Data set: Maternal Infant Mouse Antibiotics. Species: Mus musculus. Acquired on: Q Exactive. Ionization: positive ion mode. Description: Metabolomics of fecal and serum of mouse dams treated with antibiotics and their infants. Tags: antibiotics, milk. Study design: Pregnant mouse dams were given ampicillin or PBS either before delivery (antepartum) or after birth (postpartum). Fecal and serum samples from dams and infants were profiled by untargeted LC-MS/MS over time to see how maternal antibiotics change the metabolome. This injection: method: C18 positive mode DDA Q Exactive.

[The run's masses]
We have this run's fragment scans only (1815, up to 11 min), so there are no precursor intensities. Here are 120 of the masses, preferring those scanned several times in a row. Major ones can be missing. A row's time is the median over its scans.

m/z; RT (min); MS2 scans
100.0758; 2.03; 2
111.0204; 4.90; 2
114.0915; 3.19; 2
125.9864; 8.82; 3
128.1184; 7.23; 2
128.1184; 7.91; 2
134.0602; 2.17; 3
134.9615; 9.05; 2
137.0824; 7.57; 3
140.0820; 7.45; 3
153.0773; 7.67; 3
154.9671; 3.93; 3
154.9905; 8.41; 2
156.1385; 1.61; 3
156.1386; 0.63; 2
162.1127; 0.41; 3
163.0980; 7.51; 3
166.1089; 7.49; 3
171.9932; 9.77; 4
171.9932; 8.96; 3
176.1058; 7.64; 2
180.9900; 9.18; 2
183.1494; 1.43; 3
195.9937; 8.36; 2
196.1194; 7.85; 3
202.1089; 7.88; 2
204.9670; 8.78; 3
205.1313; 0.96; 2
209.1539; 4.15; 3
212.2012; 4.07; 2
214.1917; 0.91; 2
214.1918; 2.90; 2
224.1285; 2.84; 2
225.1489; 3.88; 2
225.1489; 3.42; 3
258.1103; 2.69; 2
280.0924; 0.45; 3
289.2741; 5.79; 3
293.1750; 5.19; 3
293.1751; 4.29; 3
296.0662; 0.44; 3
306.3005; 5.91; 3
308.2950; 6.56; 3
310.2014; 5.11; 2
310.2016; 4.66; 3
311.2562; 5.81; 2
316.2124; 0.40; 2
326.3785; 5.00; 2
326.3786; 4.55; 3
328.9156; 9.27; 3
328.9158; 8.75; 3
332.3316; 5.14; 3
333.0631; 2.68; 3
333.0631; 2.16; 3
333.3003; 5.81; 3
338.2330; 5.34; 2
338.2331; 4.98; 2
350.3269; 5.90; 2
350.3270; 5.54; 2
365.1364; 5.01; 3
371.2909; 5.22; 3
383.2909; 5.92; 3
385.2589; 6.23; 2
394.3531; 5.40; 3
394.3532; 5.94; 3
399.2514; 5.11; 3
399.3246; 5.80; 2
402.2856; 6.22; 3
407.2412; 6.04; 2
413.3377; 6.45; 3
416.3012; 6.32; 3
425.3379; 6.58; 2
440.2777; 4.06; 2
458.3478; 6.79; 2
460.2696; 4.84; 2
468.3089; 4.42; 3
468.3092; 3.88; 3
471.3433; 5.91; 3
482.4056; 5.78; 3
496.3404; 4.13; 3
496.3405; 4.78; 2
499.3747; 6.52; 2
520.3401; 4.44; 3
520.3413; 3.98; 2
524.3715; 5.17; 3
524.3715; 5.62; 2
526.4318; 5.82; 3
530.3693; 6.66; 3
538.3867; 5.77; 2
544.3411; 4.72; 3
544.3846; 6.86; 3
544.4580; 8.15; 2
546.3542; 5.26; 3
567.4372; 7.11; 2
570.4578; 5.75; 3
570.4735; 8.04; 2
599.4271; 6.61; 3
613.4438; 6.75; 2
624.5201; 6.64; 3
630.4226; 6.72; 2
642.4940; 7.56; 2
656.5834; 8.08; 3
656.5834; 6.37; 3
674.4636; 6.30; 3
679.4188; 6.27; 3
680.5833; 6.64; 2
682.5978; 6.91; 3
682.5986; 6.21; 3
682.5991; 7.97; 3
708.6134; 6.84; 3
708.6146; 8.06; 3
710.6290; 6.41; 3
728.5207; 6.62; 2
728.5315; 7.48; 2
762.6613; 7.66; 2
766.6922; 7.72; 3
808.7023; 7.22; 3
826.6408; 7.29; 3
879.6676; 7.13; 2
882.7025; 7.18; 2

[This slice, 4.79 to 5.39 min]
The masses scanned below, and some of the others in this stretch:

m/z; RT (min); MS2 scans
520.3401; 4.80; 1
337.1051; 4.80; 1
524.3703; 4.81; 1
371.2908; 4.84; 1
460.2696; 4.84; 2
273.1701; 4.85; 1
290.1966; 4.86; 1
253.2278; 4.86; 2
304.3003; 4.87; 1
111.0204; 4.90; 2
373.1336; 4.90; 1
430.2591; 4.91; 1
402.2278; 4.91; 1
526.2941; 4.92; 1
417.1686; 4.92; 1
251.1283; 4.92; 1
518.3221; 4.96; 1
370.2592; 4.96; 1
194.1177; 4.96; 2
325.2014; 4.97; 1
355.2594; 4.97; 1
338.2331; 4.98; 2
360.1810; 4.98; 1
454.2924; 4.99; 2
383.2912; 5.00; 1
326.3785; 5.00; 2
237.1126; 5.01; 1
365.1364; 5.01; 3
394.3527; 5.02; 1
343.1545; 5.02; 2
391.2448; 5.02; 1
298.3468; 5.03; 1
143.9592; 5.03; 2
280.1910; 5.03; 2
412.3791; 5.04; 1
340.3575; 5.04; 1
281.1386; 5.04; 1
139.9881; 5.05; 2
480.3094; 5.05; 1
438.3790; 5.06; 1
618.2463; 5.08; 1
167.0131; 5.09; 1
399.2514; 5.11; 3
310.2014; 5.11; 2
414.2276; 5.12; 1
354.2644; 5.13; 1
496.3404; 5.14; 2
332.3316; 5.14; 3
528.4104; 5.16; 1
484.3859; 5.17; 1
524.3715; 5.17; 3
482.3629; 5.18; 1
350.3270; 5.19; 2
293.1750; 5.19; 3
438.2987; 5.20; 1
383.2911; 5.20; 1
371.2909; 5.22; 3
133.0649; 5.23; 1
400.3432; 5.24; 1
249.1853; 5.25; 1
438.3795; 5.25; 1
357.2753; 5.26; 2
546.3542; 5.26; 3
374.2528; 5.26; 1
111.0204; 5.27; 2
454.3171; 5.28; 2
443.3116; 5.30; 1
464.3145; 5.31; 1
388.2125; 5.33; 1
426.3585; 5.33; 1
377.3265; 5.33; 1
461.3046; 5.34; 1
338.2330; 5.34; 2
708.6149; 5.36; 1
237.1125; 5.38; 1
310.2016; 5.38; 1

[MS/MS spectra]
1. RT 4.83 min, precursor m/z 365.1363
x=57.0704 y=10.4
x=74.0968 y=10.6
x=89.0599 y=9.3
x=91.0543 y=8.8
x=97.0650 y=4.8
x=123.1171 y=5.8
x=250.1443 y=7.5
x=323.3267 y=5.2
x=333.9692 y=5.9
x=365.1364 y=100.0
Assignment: Best ion formula, uncertain: C20H22NaO5+. A better scan would help confirm this.

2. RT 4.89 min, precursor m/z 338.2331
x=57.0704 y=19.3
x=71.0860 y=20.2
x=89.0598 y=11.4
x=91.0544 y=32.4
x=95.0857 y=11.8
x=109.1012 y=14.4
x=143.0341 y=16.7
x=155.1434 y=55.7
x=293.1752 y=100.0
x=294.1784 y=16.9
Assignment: Ion C19H32NO4+, likely [M+NH4]+ of C19H28O4; structure open. Estimated probability 0.82.
Annotated peaks:
  57.0704 C4H9+
  71.0860 C5H11+
  91.0544 C7H7+
  95.0857 C7H11+
  109.1012 C8H13+
  143.0341 C6H7O4+ (C13H25N lost)
  155.1434 C10H19O+ (C9H13NO3 lost)
  293.1752 C17H25O4+ (C2H7N lost)
Possible structures for C19H28O4 [M+NH4]+ (probability):
  2-decanoyloxy-3-phenylpropanoic acid, CCCCCCCCCC(=O)OC(Cc1ccccc1)C(=O)O 4%
  Agglomerin D, C=C1OC(=O)C(C(=O)CCCCC=CCCCCCCC)=C1O 4%
  (2-hydroxy-3-phenylpropanoyl) decanoate, CCCCCCCCCC(=O)OC(=O)C(O)Cc1ccccc1 3%
  other 89%

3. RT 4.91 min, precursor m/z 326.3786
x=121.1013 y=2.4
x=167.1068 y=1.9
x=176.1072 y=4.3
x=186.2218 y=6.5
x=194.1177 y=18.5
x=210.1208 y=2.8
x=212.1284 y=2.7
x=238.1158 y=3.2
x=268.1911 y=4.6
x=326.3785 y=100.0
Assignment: Best ion formula, uncertain: C22H48N+.

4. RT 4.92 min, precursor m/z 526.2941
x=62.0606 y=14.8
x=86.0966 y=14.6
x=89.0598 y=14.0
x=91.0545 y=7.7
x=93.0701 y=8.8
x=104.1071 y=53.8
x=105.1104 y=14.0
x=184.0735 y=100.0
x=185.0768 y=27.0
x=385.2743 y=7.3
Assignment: Composition C27H45NO7P+; not identified further. Estimated probability 0.96. Class: Glycerophospholipids.
Annotated peaks:
  62.0606 C2H8NO+
  86.0966 C5H12N+
  91.0545 C7H7+
  93.0701 C7H9+
  104.1071 C5H14NO+
  184.0735 C5H15NO4P+
  385.2743 C25H37O3+ (C2H8NO4P lost)

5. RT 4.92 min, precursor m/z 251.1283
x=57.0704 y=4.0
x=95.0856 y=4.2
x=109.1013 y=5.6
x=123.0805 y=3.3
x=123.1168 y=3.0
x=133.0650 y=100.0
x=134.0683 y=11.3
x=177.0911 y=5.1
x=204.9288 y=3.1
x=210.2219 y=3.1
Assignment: Ion C14H19O4+, likely [M+H]+ of C14H18O4; structure open. Estimated probability 0.91.
Annotated peaks:
  95.0856 C7H11+ (C7H8O4 lost)
  109.1013 C8H13+ (C6H6O4 lost)
  133.0650 C9H9O+ (C5H10O3 lost)
  177.0911 C11H13O2+ (C3H6O2 lost)

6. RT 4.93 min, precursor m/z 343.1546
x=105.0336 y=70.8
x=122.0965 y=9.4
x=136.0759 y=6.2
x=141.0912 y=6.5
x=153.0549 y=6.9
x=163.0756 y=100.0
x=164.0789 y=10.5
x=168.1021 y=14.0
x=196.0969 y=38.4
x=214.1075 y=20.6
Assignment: [M+H]+ of C20H22O5; probably Di(propylene glycol) dibenzoate, CC(COCC(C)OC(=O)c1ccccc1)OC(=O)c1ccccc1 or a near isomer. Estimated probability 0.90. Class: Benzene and substituted derivatives.
Annotated peaks:
  105.0336 C7H5O+
  141.0912 C8H13O2+
  153.0549 C8H9O3+ (C12H14O2 lost)
  163.0756 C10H11O2+ (C10H12O3 lost)
Possible structures for C20H22O5 [M+H]+ (probability):
  Di(propylene glycol) dibenzoate, CC(COCC(C)OC(=O)c1ccccc1)OC(=O)c1ccccc1 48%
  2-(2-benzoyloxypropoxy)propyl benzoate, CC(COC(=O)c1ccccc1)OCC(C)OC(=O)c1ccccc1 16%
  3-(3-benzoyloxypropoxy)propyl benzoate, O=C(OCCCOCCCOC(=O)c1ccccc1)c1ccccc1 5%
  2-(1-benzoyloxypropan-2-yloxy)propyl benzoate, CC(COC(=O)c1ccccc1)OC(C)COC(=O)c1ccccc1 5%
  other 26%

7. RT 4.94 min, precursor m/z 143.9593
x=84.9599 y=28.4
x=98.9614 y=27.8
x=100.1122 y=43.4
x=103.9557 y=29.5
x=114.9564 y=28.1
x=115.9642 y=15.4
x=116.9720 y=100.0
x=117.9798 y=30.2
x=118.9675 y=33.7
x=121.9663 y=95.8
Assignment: Likely inorganic or metal-containing ion. Estimated probability 0.80.

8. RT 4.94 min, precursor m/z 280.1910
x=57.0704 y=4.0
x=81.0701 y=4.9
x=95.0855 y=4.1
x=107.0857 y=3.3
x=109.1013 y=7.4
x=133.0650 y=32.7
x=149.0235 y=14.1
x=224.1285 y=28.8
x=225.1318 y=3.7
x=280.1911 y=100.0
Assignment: Composition C16H26NO3+; not identified further. Estimated probability 0.99.
Annotated peaks:
  57.0704 C4H9+
  81.0701 C6H9+ (C10H17NO3 lost)
  95.0855 C7H11+ (C9H15NO3 lost)
  107.0857 C8H11+ (C8H15NO3 lost)
  109.1013 C8H13+ (C8H13NO3 lost)
  133.0650 C9H9O+ (C7H17NO2 lost)
  149.0235 C8H5O3+
  224.1285 C12H18NO3+ (C4H8 lost)
  280.1911 C16H26NO3+ (precursor)

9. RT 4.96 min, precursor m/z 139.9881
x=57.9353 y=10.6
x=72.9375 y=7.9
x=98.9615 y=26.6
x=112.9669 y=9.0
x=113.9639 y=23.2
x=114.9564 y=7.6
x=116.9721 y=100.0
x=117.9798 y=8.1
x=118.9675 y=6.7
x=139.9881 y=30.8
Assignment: Likely inorganic or metal-containing ion. Estimated probability 0.80.

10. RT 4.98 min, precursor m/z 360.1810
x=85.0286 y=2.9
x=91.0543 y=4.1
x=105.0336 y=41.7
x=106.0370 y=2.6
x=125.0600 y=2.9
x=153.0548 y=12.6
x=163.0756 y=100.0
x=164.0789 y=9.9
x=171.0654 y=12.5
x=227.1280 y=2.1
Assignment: Tentatively Di(propylene glycol) dibenzoate, CC(COCC(C)OC(=O)c1ccccc1)OC(=O)c1ccccc1 (C20H22O5, [M+NH4]+). Estimated probability 0.61. Class: Benzene and substituted derivatives.
Annotated peaks:
  91.0543 C7H7+
  105.0336 C7H5O+
  153.0548 C8H9O3+
  163.0756 C10H11O2+ (C10H15NO3 lost)
  171.0654 C8H11O4+ (C12H15NO lost)
Possible structures for C20H22O5 [M+NH4]+ (probability):
  Di(propylene glycol) dibenzoate, CC(COCC(C)OC(=O)c1ccccc1)OC(=O)c1ccccc1 61%
  2-(2-benzoyloxypropoxy)propyl benzoate, CC(COC(=O)c1ccccc1)OCC(C)OC(=O)c1ccccc1 14%
  2-(1-benzoyloxypropan-2-yloxy)propyl benzoate, CC(COC(=O)c1ccccc1)OC(C)COC(=O)c1ccccc1 6%
  3-(3-benzoyloxypropoxy)propyl benzoate, O=C(OCCCOCCCOC(=O)c1ccccc1)c1ccccc1 4%
  other 15%

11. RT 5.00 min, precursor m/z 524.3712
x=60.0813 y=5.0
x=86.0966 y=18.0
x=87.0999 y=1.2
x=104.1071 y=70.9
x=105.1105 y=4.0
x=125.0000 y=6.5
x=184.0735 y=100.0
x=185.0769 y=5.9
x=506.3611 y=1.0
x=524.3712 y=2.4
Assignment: Lipid: LPC 18:0 (C26H54NO7P, [M+H]+). The spectrum gives chain length, not branching or attachment site.
Annotated peaks:
  60.0813 C3H10N+
  86.0966 C5H12N+
  104.1071 C5H14NO+
  125.0000 C2H6O4P+
  184.0735 C5H15NO4P+
  524.3712 C26H55NO7P+ (precursor)

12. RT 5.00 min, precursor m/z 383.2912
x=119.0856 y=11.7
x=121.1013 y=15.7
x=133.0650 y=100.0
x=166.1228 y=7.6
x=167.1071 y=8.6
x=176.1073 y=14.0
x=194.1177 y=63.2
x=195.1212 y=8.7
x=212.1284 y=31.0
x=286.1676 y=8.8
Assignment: Ion C21H39N2O4+, likely [M+NH4]+ of C21H35NO4; structure open. Estimated probability 0.89.
Annotated peaks:
  119.0856 C9H11+
  121.1013 C9H13+
  133.0650 C9H9O+
  166.1228 C10H16NO+
  167.1071 C10H15O2+
  176.1073 C11H14NO+
  194.1177 C11H16NO2+ (C10H23NO2 lost)
  212.1284 C11H18NO3+ (C10H21NO lost)

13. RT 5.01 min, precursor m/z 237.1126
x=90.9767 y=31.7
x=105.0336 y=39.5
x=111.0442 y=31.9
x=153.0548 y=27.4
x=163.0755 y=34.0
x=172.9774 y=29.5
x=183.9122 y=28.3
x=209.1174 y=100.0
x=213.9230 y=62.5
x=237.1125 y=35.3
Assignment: Composition C13H17O4+; not identified further. Estimated probability 0.96.
Annotated peaks:
  105.0336 C7H5O+ (C6H12O3 lost)
  111.0442 C6H7O2+ (C7H10O2 lost)
  153.0548 C8H9O3+ (C5H8O lost)
  163.0755 C10H11O2+ (C3H6O2 lost)
  209.1174 C12H17O3+ (CO lost)
  237.1125 C13H17O4+ (precursor)

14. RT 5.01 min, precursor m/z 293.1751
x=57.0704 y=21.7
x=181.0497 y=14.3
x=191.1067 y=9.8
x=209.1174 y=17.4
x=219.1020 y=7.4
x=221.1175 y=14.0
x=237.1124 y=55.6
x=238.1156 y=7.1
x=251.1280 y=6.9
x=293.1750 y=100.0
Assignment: Composition C17H25O4+; not identified further. Estimated probability 1.00.
Annotated peaks:
  57.0704 C4H9+
  181.0497 C9H9O4+ (C8H16 lost)
  191.1067 C12H15O2+ (C5H10O2 lost)
  209.1174 C12H17O3+ (C5H8O lost)
  219.1020 C13H15O3+ (C4H10O lost)
  221.1175 C13H17O3+ (C4H8O lost)
  237.1124 C13H17O4+ (C4H8 lost)
  251.1280 C14H19O4+ (C3H6 lost)
  293.1750 C17H25O4+ (precursor)

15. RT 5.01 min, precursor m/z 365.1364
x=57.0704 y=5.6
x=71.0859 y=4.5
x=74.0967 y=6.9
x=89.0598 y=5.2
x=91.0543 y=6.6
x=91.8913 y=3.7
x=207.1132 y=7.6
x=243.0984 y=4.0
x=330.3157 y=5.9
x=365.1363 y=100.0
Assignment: Best ion formula, uncertain: C20H22NaO5+. A better scan would help confirm this.

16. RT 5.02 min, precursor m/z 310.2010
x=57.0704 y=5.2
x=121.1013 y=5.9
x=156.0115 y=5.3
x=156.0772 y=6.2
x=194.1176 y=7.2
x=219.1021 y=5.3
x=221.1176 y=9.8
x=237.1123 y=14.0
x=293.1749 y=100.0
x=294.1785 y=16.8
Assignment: Composition C17H28NO4+; not identified further. May be an in-source fragment. Estimated probability 1.00.
Annotated peaks:
  57.0704 C4H9+
  121.1013 C9H13+ (C8H15NO4 lost)
  194.1176 C11H16NO2+ (C6H12O2 lost)
  221.1176 C13H17O3+ (C4H11NO lost)
  237.1123 C13H17O4+ (C4H11N lost)
  293.1749 C17H25O4+ (NH3 lost)

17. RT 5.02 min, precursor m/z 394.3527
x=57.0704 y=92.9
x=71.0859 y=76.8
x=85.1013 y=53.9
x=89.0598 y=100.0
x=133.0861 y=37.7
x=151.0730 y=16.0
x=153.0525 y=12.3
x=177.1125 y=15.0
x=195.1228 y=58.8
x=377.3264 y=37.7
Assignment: Ion C21H48NO5+, likely [M+NH4]+ of C21H44O5; structure open. Estimated probability 0.96. Class: Organooxygen compounds.
Annotated peaks:
  57.0704 C4H9+
  71.0859 C5H11+
  85.1013 C6H13+
  195.1228 C8H19O5+ (C13H29N lost)
  377.3264 C21H45O5+ (NH3 lost)

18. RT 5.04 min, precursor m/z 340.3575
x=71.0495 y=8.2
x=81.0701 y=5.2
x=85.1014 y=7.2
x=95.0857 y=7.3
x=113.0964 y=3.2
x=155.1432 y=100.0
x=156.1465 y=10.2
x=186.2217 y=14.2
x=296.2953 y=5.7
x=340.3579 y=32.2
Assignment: Composition C22H46NO+; not identified further. Estimated probability 1.00.
Annotated peaks:
  71.0495 C4H7O+
  81.0701 C6H9+
  85.1014 C6H13+
  95.0857 C7H11+
  155.1432 C10H19O+ (C12H27N lost)
  186.2217 C12H28N+ (C10H18O lost)
  296.2953 C19H38NO+ (C3H8 lost)
  340.3579 C22H46NO+ (precursor)

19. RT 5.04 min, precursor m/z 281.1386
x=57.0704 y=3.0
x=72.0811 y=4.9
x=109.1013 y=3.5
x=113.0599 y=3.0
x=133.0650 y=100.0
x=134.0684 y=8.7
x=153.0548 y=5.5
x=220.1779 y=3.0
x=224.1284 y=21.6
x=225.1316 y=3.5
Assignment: Ion C15H21O5+, likely [M+H]+ of C15H20O5; structure open. Estimated probability 0.83.
Annotated peaks:
  133.0650 C9H9O+ (C6H12O4 lost)
  153.0548 C8H9O3+ (C7H12O2 lost)

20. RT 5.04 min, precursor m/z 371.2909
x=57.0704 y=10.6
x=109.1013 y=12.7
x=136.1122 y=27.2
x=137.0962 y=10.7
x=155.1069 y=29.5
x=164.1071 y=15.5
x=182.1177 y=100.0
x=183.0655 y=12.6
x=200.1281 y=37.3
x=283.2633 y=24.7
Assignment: Composition C20H39N2O4+; not identified further. Estimated probability 1.00. Class: Fatty Acyls.
Annotated peaks:
  57.0704 C4H9+
  109.1013 C8H13+
  136.1122 C9H14N+
  137.0962 C9H13O+
  155.1069 C9H15O2+
  164.1071 C10H14NO+
  182.1177 C10H16NO2+ (C10H23NO2 lost)
  183.0655 C9H11O4+
  200.1281 C10H18NO3+ (C10H21NO lost)
  283.2633 C18H35O2+ (C2H4N2O2 lost)

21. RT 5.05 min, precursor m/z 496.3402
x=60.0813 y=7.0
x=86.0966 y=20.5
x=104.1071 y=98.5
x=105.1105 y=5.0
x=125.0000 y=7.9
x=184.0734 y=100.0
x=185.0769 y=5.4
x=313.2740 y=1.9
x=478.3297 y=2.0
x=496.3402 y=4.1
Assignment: Lipid: LPC 16:0 (C24H50NO7P, [M+H]+).
Annotated peaks:
  60.0813 C3H10N+
  86.0966 C5H12N+
  104.1071 C5H14NO+
  125.0000 C2H6O4P+
  184.0734 C5H15NO4P+
  496.3402 C24H51NO7P+ (precursor)

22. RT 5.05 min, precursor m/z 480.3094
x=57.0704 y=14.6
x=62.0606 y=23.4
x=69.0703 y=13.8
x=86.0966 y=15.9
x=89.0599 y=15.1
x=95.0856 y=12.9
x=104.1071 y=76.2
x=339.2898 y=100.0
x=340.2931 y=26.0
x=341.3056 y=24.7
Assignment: Composition C23H47NO7P+; not identified further. Estimated probability 1.00.
Annotated peaks:
  57.0704 C4H9+
  62.0606 C2H8NO+
  69.0703 C5H9+
  86.0966 C5H12N+
  89.0599 C4H9O2+
  95.0856 C7H11+
  104.1071 C5H14NO+
  339.2898 C21H39O3+ (C2H8NO4P lost)
  341.3056 C21H41O3+ (C2H6NO4P lost)

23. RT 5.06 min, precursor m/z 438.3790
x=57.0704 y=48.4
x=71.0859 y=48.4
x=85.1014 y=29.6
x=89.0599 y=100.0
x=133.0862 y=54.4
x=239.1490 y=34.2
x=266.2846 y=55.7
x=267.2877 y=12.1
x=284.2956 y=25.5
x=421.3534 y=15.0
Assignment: Ion C23H52NO6+, likely [M+NH4]+ of C23H48O6; structure open. Estimated probability 0.94. Class: Organooxygen compounds.
Annotated peaks:
  57.0704 C4H9+
  71.0859 C5H11+
  85.1014 C6H13+
  239.1490 C10H23O6+ (C13H29N lost)
  421.3534 C23H49O6+ (NH3 lost)

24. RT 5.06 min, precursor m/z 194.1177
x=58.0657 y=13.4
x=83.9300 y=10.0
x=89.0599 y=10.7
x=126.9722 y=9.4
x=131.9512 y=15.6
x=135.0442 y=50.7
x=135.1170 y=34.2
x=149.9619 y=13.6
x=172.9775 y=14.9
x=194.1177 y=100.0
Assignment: Best ion formula, uncertain: C11H16NO2+. Estimated probability 0.62.
Annotated peaks:
  58.0657 C3H8N+ (C8H8O2 lost)
  135.0442 C8H7O2+ (C3H9N lost)
  135.1170 C10H15+ (CHNO2 lost)
  194.1177 C11H16NO2+ (precursor)
Possible structures (probability):
  (3-carboxyphenyl)methyl-trimethylazanium, C[N+](C)(C)Cc1cccc(C(=O)O)c1 as [M]+ 34%
  (4-carboxyphenyl)methyl-trimethylazanium, C[N+](C)(C)Cc1ccc(C(=O)O)cc1 as [M]+ 12%
  1,3-Benzodioxolylbutanamine, CCC(N)Cc1ccc2c(c1)OCO2 as [M+H]+ 5%
  other 49%

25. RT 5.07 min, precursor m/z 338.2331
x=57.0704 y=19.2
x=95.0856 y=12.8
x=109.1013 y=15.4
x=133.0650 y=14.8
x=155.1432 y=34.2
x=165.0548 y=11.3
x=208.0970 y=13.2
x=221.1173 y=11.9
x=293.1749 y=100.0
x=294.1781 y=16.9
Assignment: Composition C19H32NO4+; not identified further. Estimated probability 0.93.
Annotated peaks:
  57.0704 C4H9+
  95.0856 C7H11+
  109.1013 C8H13+
  133.0650 C9H9O+
  155.1432 C10H19O+ (C9H13NO3 lost)
  165.0548 C9H9O3+ (C10H23NO lost)
  208.0970 C11H14NO3+ (C8H18O lost)
  221.1173 C13H17O3+ (C6H15NO lost)
  293.1749 C17H25O4+ (C2H7N lost)

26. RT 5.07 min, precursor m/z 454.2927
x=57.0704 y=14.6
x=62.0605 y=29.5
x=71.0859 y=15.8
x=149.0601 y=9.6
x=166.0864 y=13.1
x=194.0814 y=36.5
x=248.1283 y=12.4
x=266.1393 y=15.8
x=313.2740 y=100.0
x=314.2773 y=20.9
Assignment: lysophosphatidylethanolamine; LPE 16:0; C21H44NO7P; [M+H]+.
Annotated peaks:
  57.0704 C4H9+
  62.0605 C2H8NO+
  71.0859 C5H11+
  149.0601 C9H9O2+
  166.0864 C9H12NO2+
  194.0814 C10H12NO3+
  248.1283 C14H18NO3+
  313.2740 C19H37O3+ (C2H8NO4P lost)

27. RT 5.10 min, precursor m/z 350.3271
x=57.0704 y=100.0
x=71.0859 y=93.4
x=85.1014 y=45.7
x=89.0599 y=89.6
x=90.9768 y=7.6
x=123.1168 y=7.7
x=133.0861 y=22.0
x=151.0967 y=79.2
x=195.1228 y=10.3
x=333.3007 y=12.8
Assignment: [M+NH4]+ of C19H40O4; a weak lead is 2-[2-(2-tridecoxyethoxy)ethoxy]ethanol, CCCCCCCCCCCCCOCCOCCOCCO or something close to it. Estimated probability 0.56.
Annotated peaks:
  57.0704 C4H9+
  71.0859 C5H11+
  85.1014 C6H13+
  123.1168 C9H15+
  151.0967 C6H15O4+ (C13H29N lost)
  333.3007 C19H41O4+ (NH3 lost)

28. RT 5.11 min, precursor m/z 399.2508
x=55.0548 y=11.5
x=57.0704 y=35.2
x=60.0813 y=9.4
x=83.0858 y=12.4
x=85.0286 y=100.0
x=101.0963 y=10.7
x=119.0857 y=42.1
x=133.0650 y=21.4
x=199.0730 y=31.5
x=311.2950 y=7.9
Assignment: [M+H]+ of C18H39O7P: Tri(butoxyethyl)phosphate, CCCCOCCOP(=O)(OCCOCCCC)OCCOCCCC. Estimated probability 0.91.
Annotated peaks:
  55.0548 C4H7+
  57.0704 C4H9+ (piece *CCCC)
  83.0858 C6H11+
  85.0286 C4H5O2+
  101.0963 C6H13O+ (piece *CCOCCCC)
  119.0857 C9H11+
  133.0650 C9H9O+
  199.0730 C6H16O5P+
Possible structures for C18H39O7P [M+H]+ (probability):
  Tri(butoxyethyl)phosphate, CCCCOCCOP(=O)(OCCOCCCC)OCCOCCCC 91%
  other 9%

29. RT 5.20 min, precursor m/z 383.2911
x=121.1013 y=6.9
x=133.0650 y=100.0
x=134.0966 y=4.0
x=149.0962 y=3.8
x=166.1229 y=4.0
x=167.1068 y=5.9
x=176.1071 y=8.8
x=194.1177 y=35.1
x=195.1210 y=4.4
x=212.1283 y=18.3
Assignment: Ion C21H39N2O4+, likely [M+NH4]+ of C21H35NO4; structure open. Estimated probability 0.90.
Annotated peaks:
  121.1013 C9H13+
  133.0650 C9H9O+
  134.0966 C9H12N+
  166.1229 C10H16NO+
  167.1068 C10H15O2+
  176.1071 C11H14NO+
  194.1177 C11H16NO2+ (C10H23NO2 lost)
  212.1283 C11H18NO3+ (C10H21NO lost)

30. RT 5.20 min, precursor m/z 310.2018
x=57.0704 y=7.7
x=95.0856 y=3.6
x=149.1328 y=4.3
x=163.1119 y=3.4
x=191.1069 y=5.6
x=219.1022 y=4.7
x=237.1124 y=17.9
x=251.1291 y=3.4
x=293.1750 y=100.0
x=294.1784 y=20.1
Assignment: Composition C17H28NO4+; not identified further. May be an in-source fragment. Estimated probability 1.00.
Annotated peaks:
  57.0704 C4H9+
  149.1328 C11H17+ (C6H11NO4 lost)
  191.1069 C12H15O2+ (C5H13NO2 lost)
  237.1124 C13H17O4+ (C4H11N lost)
  293.1750 C17H25O4+ (NH3 lost)

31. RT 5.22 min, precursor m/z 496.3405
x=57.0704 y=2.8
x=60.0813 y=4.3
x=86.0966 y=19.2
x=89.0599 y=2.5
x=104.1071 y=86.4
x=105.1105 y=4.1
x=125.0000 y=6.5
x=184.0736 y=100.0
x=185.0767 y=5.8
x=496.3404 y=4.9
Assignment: Fragments are those of a lysophosphatidylcholine. Mass fits LPC 16:0, C24H50NO7P, as [M+H]+.
Annotated peaks:
  60.0813 C3H10N+
  86.0966 C5H12N+
  104.1071 C5H14NO+
  125.0000 C2H6O4P+
  184.0736 C5H15NO4P+
  496.3404 C24H51NO7P+ (precursor)

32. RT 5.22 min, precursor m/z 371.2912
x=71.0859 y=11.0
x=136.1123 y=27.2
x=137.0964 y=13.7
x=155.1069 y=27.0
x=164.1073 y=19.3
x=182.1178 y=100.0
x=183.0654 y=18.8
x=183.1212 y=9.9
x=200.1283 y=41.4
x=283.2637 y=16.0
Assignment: Composition C20H39N2O4+; not identified further. Estimated probability 1.00.
Annotated peaks:
  71.0859 C5H11+
  136.1123 C9H14N+
  137.0964 C9H13O+
  155.1069 C9H15O2+
  164.1073 C10H14NO+
  182.1178 C10H16NO2+ (C10H23NO2 lost)
  183.0654 C9H11O4+
  200.1283 C10H18NO3+ (C10H21NO lost)
  283.2637 C18H35O2+ (C2H4N2O2 lost)

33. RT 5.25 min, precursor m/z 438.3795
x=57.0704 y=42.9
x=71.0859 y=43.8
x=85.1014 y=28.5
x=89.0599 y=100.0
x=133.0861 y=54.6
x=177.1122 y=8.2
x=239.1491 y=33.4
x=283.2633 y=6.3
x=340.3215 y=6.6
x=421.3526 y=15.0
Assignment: Ion C23H52NO6+, likely [M+NH4]+ of C23H48O6; structure open. Estimated probability 0.97. Class: Organooxygen compounds.
Annotated peaks:
  57.0704 C4H9+
  71.0859 C5H11+
  85.1014 C6H13+
  239.1491 C10H23O6+ (C13H29N lost)
  340.3215 C21H42NO2+
  421.3526 C23H49O6+ (NH3 lost)

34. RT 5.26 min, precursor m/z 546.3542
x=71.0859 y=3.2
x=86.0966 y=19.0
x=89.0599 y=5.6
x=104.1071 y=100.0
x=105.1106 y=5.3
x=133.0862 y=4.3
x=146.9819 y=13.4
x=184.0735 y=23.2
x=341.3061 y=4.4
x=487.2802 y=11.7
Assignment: [M+Na]+ of LPC 18:0, C26H54NO7P; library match, given at the level the spectrum supports. Branching and the place of the chain on the backbone are not determined. Class: lysophosphatidylcholine.
Annotated peaks:
  71.0859 C5H11+
  86.0966 C5H12N+
  104.1071 C5H14NO+
  146.9819 C2H5NaO4P+
  341.3061 C21H41O3+
  487.2802 C23H45NaO7P+ (C3H9N lost)

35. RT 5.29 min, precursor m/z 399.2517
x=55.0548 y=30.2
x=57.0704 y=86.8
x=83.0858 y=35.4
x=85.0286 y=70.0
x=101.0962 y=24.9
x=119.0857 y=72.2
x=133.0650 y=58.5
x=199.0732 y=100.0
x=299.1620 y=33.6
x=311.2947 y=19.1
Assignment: Tentatively Tri(butoxyethyl)phosphate, CCCCOCCOP(=O)(OCCOCCCC)OCCOCCCC (C18H39O7P, [M+H]+). Estimated probability 0.58.
Annotated peaks:
  55.0548 C4H7+
  57.0704 C4H9+
  83.0858 C6H11+
  85.0286 C4H5O2+
  101.0962 C6H13O+
  119.0857 C9H11+
  133.0650 C9H9O+
  199.0732 C6H16O5P+
  299.1620 C12H28O6P+ (C6H12O lost)
Possible structures for C18H39O7P [M+H]+ (probability):
  Tri(butoxyethyl)phosphate, CCCCOCCOP(=O)(OCCOCCCC)OCCOCCCC 58%
  other 42%

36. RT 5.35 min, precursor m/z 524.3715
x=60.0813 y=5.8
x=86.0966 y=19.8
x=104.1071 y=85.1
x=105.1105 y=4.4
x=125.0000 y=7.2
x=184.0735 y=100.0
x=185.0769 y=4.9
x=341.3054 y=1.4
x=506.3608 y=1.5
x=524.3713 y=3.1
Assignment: Lipid: LPC 18:0 (C26H54NO7P, [M+H]+).
Annotated peaks:
  60.0813 C3H10N+
  86.0966 C5H12N+
  104.1071 C5H14NO+
  125.0000 C2H6O4P+
  184.0735 C5H15NO4P+
  524.3713 C26H55NO7P+ (precursor)

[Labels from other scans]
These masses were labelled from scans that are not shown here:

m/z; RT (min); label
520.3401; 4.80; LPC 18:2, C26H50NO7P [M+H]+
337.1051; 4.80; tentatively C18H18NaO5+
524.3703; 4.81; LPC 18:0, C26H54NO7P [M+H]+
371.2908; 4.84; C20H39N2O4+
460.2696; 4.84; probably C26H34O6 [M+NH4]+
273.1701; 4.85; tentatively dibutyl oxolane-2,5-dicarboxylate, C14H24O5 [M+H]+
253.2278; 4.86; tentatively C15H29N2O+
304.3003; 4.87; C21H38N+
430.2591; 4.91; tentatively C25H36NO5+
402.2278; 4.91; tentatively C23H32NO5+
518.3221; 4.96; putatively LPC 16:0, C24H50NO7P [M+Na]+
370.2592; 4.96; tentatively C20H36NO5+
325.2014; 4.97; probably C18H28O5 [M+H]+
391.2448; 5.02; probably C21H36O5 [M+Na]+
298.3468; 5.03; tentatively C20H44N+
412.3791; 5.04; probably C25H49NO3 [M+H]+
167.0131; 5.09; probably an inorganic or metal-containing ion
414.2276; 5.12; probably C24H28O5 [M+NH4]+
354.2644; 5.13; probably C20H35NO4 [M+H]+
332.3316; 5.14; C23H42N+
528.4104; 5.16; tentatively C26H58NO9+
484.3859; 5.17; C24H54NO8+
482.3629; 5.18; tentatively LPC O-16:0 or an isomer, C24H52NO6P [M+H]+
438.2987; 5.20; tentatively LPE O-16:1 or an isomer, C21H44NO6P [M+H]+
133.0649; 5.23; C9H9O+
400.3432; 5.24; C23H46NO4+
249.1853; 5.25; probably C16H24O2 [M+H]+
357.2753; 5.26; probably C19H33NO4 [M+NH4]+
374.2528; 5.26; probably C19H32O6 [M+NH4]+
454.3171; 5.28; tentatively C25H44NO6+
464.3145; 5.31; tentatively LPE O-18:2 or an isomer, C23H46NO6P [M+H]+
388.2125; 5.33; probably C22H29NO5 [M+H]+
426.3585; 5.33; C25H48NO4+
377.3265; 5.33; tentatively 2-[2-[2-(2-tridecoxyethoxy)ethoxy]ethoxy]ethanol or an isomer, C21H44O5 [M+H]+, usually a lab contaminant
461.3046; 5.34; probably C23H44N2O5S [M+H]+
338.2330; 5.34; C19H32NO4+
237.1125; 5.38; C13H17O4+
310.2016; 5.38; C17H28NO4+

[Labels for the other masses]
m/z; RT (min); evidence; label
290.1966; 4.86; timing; probably [M+NH4]+ of the molecule that gives 273.1701 (tentatively dibutyl oxolane-2,5-dicarboxylate)
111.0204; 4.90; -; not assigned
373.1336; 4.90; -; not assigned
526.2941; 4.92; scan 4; C27H45NO7P+
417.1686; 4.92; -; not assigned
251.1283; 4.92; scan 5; probably C14H18O4 [M+H]+
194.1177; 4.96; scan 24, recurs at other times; tentatively C11H16NO2+ (perhaps background, or a peak's tail)
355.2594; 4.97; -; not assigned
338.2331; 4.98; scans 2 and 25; probably C19H28O4 [M+NH4]+
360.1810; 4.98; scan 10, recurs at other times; tentatively Di(propylene glycol) dibenzoate, C20H22O5 [M+NH4]+, usually a lab contaminant (perhaps background, or a peak's tail)
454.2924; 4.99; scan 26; LPE 16:0, C21H44NO7P [M+H]+
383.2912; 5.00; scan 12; probably C21H35NO4 [M+NH4]+
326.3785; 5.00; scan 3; tentatively C22H48N+
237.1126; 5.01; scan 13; C13H17O4+
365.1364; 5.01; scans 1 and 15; tentatively C20H22NaO5+
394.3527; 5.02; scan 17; probably C21H44O5 [M+NH4]+, in a PEG-type series, so probably a contaminant
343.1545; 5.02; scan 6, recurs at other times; likely Di(propylene glycol) dibenzoate or an isomer, C20H22O5 [M+H]+, usually a lab contaminant (perhaps background, or a peak's tail)
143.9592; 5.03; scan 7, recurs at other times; probably an inorganic or metal-containing ion (perhaps background, or a peak's tail)
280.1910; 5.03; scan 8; C16H26NO3+
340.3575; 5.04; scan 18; C22H46NO+
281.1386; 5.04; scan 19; probably C15H20O5 [M+H]+
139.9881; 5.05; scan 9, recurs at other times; probably an inorganic or metal-containing ion (perhaps background, or a peak's tail)
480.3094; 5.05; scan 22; C23H47NO7P+
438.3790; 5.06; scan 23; probably C23H48O6 [M+NH4]+, in a PEG-type series, so probably a contaminant
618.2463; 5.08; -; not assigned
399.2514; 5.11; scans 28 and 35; Tri(butoxyethyl)phosphate, C18H39O7P [M+H]+, usually a lab contaminant
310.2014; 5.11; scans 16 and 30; C17H28NO4+
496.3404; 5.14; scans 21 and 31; LPC 16:0, C24H50NO7P [M+H]+
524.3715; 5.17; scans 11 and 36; LPC 18:0, C26H54NO7P [M+H]+
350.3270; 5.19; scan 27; tentatively 2-[2-(2-tridecoxyethoxy)ethoxy]ethanol or an isomer, C19H40O4 [M+NH4]+, usually a lab contaminant
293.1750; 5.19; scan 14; C17H25O4+
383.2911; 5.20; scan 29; probably C21H35NO4 [M+NH4]+
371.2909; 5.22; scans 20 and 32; C20H39N2O4+
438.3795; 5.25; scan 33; probably C23H48O6 [M+NH4]+, in a PEG-type series, so probably a contaminant
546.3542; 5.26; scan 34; putatively LPC 18:0, C26H54NO7P [M+Na]+
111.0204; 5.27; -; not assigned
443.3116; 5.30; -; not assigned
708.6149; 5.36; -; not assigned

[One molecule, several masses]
- At 4.85 min, 2 masses probably come from one molecule, tentatively dibutyl oxolane-2,5-dicarboxylate (C14H24O5): 273.1701 [M+H]+ and 290.1966 [M+NH4]+.